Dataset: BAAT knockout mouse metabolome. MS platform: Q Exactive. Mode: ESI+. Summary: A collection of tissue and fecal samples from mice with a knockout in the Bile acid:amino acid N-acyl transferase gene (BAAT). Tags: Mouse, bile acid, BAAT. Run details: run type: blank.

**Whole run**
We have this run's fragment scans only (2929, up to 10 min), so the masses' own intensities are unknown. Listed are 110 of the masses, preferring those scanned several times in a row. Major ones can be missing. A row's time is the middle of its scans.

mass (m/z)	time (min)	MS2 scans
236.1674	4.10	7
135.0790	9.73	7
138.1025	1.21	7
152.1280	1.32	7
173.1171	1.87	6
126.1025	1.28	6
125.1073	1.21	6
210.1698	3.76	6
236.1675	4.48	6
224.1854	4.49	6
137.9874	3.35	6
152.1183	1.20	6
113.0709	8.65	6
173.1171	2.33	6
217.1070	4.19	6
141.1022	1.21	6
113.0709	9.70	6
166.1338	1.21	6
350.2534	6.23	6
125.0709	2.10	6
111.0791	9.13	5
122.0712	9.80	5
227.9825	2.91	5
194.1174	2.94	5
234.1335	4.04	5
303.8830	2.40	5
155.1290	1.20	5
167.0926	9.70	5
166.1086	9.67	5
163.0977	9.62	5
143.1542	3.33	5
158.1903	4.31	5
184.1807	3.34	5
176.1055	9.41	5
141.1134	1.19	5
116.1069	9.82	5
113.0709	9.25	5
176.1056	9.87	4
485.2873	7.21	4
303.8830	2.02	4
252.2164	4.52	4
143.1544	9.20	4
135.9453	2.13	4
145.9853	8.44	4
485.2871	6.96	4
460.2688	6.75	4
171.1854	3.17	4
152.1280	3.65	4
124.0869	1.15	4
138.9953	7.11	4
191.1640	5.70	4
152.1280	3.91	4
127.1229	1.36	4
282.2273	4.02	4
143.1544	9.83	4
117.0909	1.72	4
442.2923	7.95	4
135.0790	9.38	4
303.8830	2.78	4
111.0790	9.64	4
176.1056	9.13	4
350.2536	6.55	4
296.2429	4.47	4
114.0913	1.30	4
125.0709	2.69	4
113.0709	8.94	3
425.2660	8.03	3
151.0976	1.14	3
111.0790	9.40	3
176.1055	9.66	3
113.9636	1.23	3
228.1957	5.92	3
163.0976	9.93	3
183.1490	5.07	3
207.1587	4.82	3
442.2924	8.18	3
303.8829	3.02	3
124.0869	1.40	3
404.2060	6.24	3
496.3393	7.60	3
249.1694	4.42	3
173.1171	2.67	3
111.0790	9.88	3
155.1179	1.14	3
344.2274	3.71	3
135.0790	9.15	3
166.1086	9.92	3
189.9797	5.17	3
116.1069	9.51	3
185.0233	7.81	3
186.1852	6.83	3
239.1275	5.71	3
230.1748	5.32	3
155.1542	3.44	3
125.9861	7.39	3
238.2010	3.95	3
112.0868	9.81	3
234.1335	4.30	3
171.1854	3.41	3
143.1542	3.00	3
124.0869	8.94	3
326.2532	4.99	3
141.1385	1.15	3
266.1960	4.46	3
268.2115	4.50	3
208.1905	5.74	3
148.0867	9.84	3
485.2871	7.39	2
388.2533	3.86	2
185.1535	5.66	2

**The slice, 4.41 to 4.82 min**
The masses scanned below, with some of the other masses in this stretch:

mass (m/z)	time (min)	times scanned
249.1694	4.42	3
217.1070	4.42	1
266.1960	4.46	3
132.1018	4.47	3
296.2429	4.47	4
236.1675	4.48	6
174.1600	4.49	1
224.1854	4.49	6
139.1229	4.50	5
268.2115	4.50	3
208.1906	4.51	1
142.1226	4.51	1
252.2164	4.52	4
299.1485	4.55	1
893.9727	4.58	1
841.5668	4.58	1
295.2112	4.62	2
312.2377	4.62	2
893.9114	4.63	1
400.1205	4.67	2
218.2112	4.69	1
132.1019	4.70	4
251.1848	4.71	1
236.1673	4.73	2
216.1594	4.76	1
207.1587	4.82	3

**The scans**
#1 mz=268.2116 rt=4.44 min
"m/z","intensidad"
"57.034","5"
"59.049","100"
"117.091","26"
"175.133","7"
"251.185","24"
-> Likely formula C12H26O5 ([M+NH4]+, ion C12H30NO5+). Class: Organooxygen compounds.
Candidates for C12H26O5 [M+NH4]+, with the chance of each: 3-[3-[3-(3-hydroxypropoxy)propoxy]propoxy]propan-1-ol, OCCCOCCCOCCCOCCCO (48%); Tetrapropylene glycol, CC(O)COC(C)COC(C)COC(C)CO (23%); none of these (29%)
Peak formulas, by exact mass: 57.034 C3H5O+; 59.049 C3H7O+; 117.091 C6H13O2+; 175.133 C9H19O3+; 251.185 C12H27O5+

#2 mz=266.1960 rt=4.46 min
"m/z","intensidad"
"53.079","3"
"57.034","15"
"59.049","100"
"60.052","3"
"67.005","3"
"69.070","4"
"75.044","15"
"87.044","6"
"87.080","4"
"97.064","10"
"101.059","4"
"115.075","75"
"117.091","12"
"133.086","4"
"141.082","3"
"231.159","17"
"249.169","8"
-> Likely formula C12H24O5 ([M+NH4]+, ion C12H28NO5+). Class: Organooxygen compounds.
Peak formulas, by exact mass: 57.034 C3H5O+; 59.049 C3H7O+; 69.070 C5H9+; 75.044 C3H7O2+; 87.044 C4H7O2+; 97.064 C6H9O+; 115.075 C6H11O2+; 117.091 C6H13O2+; 133.086 C6H13O3+; 231.159 C12H23O4+; 249.169 C12H25O5+

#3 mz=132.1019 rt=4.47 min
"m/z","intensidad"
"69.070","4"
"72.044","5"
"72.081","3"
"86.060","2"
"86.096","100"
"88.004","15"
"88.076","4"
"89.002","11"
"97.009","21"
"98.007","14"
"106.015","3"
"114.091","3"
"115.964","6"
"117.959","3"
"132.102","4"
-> Likely formula C6H13NO2 ([M+H]+, ion C6H14NO2+). Class: Carboxylic acids and derivatives.
Candidates for C6H13NO2 [M+H]+, with the chance of each: Leucine, CC(C)CC(N)C(=O)O (13%); Isoleucine, CCC(C)C(N)C(=O)O (6%); Norleucine, CCCCC(N)C(=O)O (4%); none of these (77%)
Peak formulas, by exact mass: 72.044 C3H6NO+; 86.096 C5H12N+; 132.102 C6H14NO2+ (precursor)

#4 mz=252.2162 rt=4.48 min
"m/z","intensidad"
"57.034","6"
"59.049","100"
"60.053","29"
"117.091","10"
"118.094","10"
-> Likely formula C12H26O4 ([M+NH4]+, ion C12H30NO4+).
Peak formulas, by exact mass: 57.034 C3H5O+; 59.049 C3H7O+; 117.091 C6H13O2+

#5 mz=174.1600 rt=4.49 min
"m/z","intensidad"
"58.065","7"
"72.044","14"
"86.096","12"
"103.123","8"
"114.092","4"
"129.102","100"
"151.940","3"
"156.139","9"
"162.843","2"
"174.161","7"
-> Ion formula C8H20N3O+; adduct and structure open.
Candidates for C8H19N3O [M+H]+, with the chance of each: 1-[3-(dimethylamino)propyl]-3-ethylurea, CCNC(=O)NCCCN(C)C (20%); none of these (80%)
Peak formulas, by exact mass: 58.065 C3H8N+; 72.044 C3H6NO+; 86.096 C5H12N+; 103.123 C5H15N2+; 129.102 C6H13N2O+; 174.161 C8H20N3O+ (precursor)

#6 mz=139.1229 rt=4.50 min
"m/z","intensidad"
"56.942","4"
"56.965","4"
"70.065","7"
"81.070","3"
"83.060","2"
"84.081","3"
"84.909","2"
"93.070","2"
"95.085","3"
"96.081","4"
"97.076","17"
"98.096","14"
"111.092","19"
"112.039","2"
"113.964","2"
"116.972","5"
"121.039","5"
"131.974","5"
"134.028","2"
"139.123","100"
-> Ion formula C8H15N2+; adduct and structure open.
Peak formulas, by exact mass: 70.065 C4H8N+; 81.070 C6H9+; 83.060 C4H7N2+; 84.081 C5H10N+; 93.070 C7H9+; 95.085 C7H11+; 96.081 C6H10N+; 97.076 C5H9N2+; 98.096 C6H12N+; 111.092 C6H11N2+; 139.123 C8H15N2+ (precursor)

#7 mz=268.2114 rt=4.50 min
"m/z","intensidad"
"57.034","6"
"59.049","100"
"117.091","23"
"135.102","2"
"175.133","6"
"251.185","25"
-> Likely formula C12H26O5 ([M+NH4]+, ion C12H30NO5+).
Candidates for C12H26O5 [M+NH4]+, with the chance of each: 3-[3-[3-(3-hydroxypropoxy)propoxy]propoxy]propan-1-ol, OCCCOCCCOCCCOCCCO (48%); Tetrapropylene glycol, CC(O)COC(C)COC(C)COC(C)CO (23%); none of these (29%)
Peak formulas, by exact mass: 57.034 C3H5O+; 59.049 C3H7O+; 117.091 C6H13O2+; 175.133 C9H19O3+; 251.185 C12H27O5+

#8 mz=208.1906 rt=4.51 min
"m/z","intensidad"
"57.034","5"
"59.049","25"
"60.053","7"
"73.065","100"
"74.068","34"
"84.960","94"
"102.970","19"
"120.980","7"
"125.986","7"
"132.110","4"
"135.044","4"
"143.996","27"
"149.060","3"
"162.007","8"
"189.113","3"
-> Tentative composition C10H26NO3+. The call may need more than this one scan. Much of the strong signal is not assigned to this ion.

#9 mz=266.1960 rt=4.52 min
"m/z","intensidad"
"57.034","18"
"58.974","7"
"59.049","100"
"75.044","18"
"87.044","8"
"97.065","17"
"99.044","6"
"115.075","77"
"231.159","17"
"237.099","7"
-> Likely formula C12H24O5 ([M+NH4]+, ion C12H28NO5+).
Peak formulas, by exact mass: 57.034 C3H5O+; 59.049 C3H7O+; 75.044 C3H7O2+; 87.044 C4H7O2+; 97.065 C6H9O+; 99.044 C5H7O2+; 115.075 C6H11O2+; 231.159 C12H23O4+

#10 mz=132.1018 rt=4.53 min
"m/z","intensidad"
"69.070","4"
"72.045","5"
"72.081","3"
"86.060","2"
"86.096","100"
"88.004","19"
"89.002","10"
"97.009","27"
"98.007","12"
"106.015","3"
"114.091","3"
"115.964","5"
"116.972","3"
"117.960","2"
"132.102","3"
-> Likely formula C6H13NO2 ([M+H]+, ion C6H14NO2+). Class: Carboxylic acids and derivatives.
Candidates for C6H13NO2 [M+H]+, with the chance of each: Leucine, CC(C)CC(N)C(=O)O (13%); Isoleucine, CCC(C)C(N)C(=O)O (6%); Norleucine, CCCCC(N)C(=O)O (4%); none of these (77%)
Peak formulas, by exact mass: 69.070 C5H9+; 72.045 C3H6NO+; 86.096 C5H12N+; 132.102 C6H14NO2+ (precursor)

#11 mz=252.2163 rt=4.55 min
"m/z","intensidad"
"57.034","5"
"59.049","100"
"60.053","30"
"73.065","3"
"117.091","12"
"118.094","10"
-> Likely formula C12H26O4 ([M+NH4]+, ion C12H30NO4+). Class: Organooxygen compounds.
Peak formulas, by exact mass: 57.034 C3H5O+; 59.049 C3H7O+; 117.091 C6H13O2+

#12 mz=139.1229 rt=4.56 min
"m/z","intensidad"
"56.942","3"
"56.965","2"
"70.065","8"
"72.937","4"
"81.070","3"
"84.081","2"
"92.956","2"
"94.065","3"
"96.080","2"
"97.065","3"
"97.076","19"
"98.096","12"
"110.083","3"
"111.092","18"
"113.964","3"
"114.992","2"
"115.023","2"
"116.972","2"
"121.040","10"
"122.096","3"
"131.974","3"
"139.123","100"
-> Ion formula C8H15N2+; adduct and structure open.
Peak formulas, by exact mass: 70.065 C4H8N+; 81.070 C6H9+; 84.081 C5H10N+; 94.065 C6H8N+; 96.080 C6H10N+; 97.076 C5H9N2+; 98.096 C6H12N+; 111.092 C6H11N2+; 122.096 C8H12N+; 139.123 C8H15N2+ (precursor)

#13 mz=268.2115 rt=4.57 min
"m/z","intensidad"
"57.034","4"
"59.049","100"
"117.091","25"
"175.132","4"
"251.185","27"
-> Likely formula C12H26O5 ([M+NH4]+, ion C12H30NO5+).
Candidates for C12H26O5 [M+NH4]+, with the chance of each: 3-[3-[3-(3-hydroxypropoxy)propoxy]propoxy]propan-1-ol, OCCCOCCCOCCCOCCCO (48%); Tetrapropylene glycol, CC(O)COC(C)COC(C)COC(C)CO (23%); none of these (29%)
Peak formulas, by exact mass: 59.049 C3H7O+; 117.091 C6H13O2+; 251.185 C12H27O5+

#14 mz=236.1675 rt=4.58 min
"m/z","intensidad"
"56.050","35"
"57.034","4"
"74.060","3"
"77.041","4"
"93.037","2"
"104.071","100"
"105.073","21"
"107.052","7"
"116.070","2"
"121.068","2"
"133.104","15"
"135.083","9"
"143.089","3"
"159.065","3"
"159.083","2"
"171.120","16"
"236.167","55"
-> Level 4: C11H25NO2S | [M+H]+.
Peak formulas, by exact mass: 56.050 C3H6N+; 57.034 C3H5O+; 104.071 C4H10NO2+; 107.052 C4H11OS+; 133.104 C7H17S+; 135.083 C6H15OS+; 171.120 C10H19S+; 236.167 C11H26NO2S+ (precursor)

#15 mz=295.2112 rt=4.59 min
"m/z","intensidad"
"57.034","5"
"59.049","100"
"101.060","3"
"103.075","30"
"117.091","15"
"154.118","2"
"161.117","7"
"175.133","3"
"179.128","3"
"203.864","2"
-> Ion formula C14H31O6+; adduct and structure open.
Peak formulas, by exact mass: 57.034 C3H5O+; 59.049 C3H7O+; 103.075 C5H11O2+; 117.091 C6H13O2+; 161.117 C8H17O3+

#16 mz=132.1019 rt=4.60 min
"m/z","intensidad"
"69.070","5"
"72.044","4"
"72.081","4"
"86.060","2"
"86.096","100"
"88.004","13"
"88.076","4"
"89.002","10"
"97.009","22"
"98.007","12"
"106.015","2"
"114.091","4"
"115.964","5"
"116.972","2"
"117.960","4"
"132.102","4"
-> Likely formula C6H13NO2 ([M+H]+, ion C6H14NO2+).
Candidates for C6H13NO2 [M+H]+, with the chance of each: Leucine, CC(C)CC(N)C(=O)O (13%); Isoleucine, CCC(C)C(N)C(=O)O (6%); Norleucine, CCCCC(N)C(=O)O (4%); none of these (77%)
Peak formulas, by exact mass: 69.070 C5H9+; 86.096 C5H12N+; 114.091 C6H12NO+; 132.102 C6H14NO2+ (precursor)

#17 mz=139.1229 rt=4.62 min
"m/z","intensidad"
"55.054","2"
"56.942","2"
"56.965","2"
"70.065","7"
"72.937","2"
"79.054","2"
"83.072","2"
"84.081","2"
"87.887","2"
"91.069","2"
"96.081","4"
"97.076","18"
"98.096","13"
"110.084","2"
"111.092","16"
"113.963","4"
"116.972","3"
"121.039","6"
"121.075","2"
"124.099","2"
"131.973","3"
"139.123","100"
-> Ion formula C8H15N2+; adduct and structure open.
Peak formulas, by exact mass: 55.054 C4H7+; 70.065 C4H8N+; 79.054 C6H7+; 84.081 C5H10N+; 96.081 C6H10N+; 97.076 C5H9N2+; 98.096 C6H12N+; 111.092 C6H11N2+; 139.123 C8H15N2+ (precursor)

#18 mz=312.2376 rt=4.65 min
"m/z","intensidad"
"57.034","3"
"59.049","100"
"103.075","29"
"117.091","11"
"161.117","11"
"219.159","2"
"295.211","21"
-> Likely formula C14H30O6 ([M+NH4]+, ion C14H34NO6+). Class: Organooxygen compounds.
Candidates for C14H30O6 [M+NH4]+, with the chance of each: COCCOCCCOCCCOCCOCCOC (in silico) (13%); COCCOCCCOCCOCCCOCCOC (in silico) (4%); OCCCOCCCOCCCOCCOCCCO (in silico) (3%); none of these (80%)
Peak formulas, by exact mass: 59.049 C3H7O+; 103.075 C5H11O2+; 117.091 C6H13O2+; 161.117 C8H17O3+; 295.211 C14H31O6+

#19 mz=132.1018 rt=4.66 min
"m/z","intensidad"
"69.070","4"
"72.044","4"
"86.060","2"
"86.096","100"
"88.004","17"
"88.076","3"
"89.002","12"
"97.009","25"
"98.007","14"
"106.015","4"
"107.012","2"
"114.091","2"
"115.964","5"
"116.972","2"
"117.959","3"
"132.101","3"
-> Likely formula C6H13NO2 ([M+H]+, ion C6H14NO2+).
Candidates for C6H13NO2 [M+H]+, with the chance of each: Leucine, CC(C)CC(N)C(=O)O (13%); Isoleucine, CCC(C)C(N)C(=O)O (6%); Norleucine, CCCCC(N)C(=O)O (4%); none of these (77%)
Peak formulas, by exact mass: 69.070 C5H9+; 86.096 C5H12N+; 132.101 C6H14NO2+ (precursor)

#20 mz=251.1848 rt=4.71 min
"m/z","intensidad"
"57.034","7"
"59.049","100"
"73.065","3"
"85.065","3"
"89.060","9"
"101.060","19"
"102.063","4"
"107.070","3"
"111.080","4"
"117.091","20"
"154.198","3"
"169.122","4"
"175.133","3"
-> Tentatively Tetrapropylene glycol, CC(O)COC(C)COC(C)COC(C)CO or a related isomer (C12H26O5, [M+H]+). Class: Organooxygen compounds.
Candidates for C12H26O5 [M+H]+, with the chance of each: Tetrapropylene glycol, CC(O)COC(C)COC(C)COC(C)CO (32%); CC(O)COCC(C)OC(C)COCC(C)O (7%); 1-[2-[2-(2-hydroxypropoxy)propoxy]propoxy]propan-2-ol, CC(O)COCC(C)OCC(C)OCC(C)O (6%); 3-[3-[3-(3-hydroxypropoxy)propoxy]propoxy]propan-1-ol, OCCCOCCCOCCCOCCCO (4%); none of these (51%)
Peak formulas, by exact mass: 57.034 C3H5O+; 59.049 C3H7O+; 89.060 C4H9O2+; 101.060 C5H9O2+; 117.091 C6H13O2+

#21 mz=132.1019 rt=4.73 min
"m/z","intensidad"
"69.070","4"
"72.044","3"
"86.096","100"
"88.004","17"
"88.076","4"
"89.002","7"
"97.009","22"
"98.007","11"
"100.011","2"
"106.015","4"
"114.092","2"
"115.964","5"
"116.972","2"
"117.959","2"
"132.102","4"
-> Likely formula C6H13NO2 ([M+H]+, ion C6H14NO2+).
Candidates for C6H13NO2 [M+H]+, with the chance of each: Leucine, CC(C)CC(N)C(=O)O (13%); Isoleucine, CCC(C)C(N)C(=O)O (6%); Norleucine, CCCCC(N)C(=O)O (4%); none of these (77%)
Peak formulas, by exact mass: 69.070 C5H9+; 86.096 C5H12N+; 132.102 C6H14NO2+ (precursor)

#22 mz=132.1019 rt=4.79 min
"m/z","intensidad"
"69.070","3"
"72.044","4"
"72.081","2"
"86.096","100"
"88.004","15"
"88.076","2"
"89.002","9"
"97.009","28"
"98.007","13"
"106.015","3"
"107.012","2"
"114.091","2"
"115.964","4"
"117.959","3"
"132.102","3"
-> Likely formula C6H13NO2 ([M+H]+, ion C6H14NO2+).
Candidates for C6H13NO2 [M+H]+, with the chance of each: Leucine, CC(C)CC(N)C(=O)O (13%); Isoleucine, CCC(C)C(N)C(=O)O (6%); Norleucine, CCCCC(N)C(=O)O (4%); none of these (77%)
Peak formulas, by exact mass: 86.096 C5H12N+; 132.102 C6H14NO2+ (precursor)

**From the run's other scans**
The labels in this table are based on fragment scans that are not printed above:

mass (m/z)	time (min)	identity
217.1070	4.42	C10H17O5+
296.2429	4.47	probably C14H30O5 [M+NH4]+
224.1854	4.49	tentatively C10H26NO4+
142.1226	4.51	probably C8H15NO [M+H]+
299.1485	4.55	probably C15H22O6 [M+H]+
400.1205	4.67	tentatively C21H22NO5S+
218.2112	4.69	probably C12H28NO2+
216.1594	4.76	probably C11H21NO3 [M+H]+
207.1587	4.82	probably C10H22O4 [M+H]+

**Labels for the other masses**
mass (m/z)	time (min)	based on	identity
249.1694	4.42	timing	probably [M+H]+ of the molecule that gives 266.1960 (C12H24O5)
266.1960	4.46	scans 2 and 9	probably C12H24O5 [M+NH4]+
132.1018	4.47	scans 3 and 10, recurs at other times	probably C6H13NO2 [M+H]+ (perhaps background, or a peak's tail)
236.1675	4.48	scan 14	probably C11H25NO2S [M+H]+
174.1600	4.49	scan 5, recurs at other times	C8H20N3O+ (perhaps background, or a peak's tail)
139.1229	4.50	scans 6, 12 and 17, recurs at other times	C8H15N2+ (perhaps background, or a peak's tail)
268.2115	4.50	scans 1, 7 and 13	probably C12H26O5 [M+NH4]+
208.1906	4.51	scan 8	tentatively C10H26NO3+ (the spectrum may be mixed)
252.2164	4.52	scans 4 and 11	probably C12H26O4 [M+NH4]+
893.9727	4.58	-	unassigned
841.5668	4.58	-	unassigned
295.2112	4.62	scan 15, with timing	probably [M+H]+ of the molecule that gives 312.2377 (C14H30O6)
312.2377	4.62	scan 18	probably C14H30O6 [M+NH4]+
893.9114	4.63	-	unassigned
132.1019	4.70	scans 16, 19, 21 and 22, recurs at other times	probably C6H13NO2 [M+H]+ (perhaps background, or a peak's tail)
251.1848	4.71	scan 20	tentatively Tetrapropylene glycol or an isomer, C12H26O5 [M+H]+, usually a lab contaminant
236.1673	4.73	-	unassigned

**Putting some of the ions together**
- At 4.46 min, 2 masses probably come from one molecule, C12H24O5: 266.1960 [M+NH4]+ and 249.1694 [M+H]+.
- At 4.62 min, 2 masses probably come from one molecule, C14H30O6: 312.2377 [M+NH4]+ and 295.2112 [M+H]+.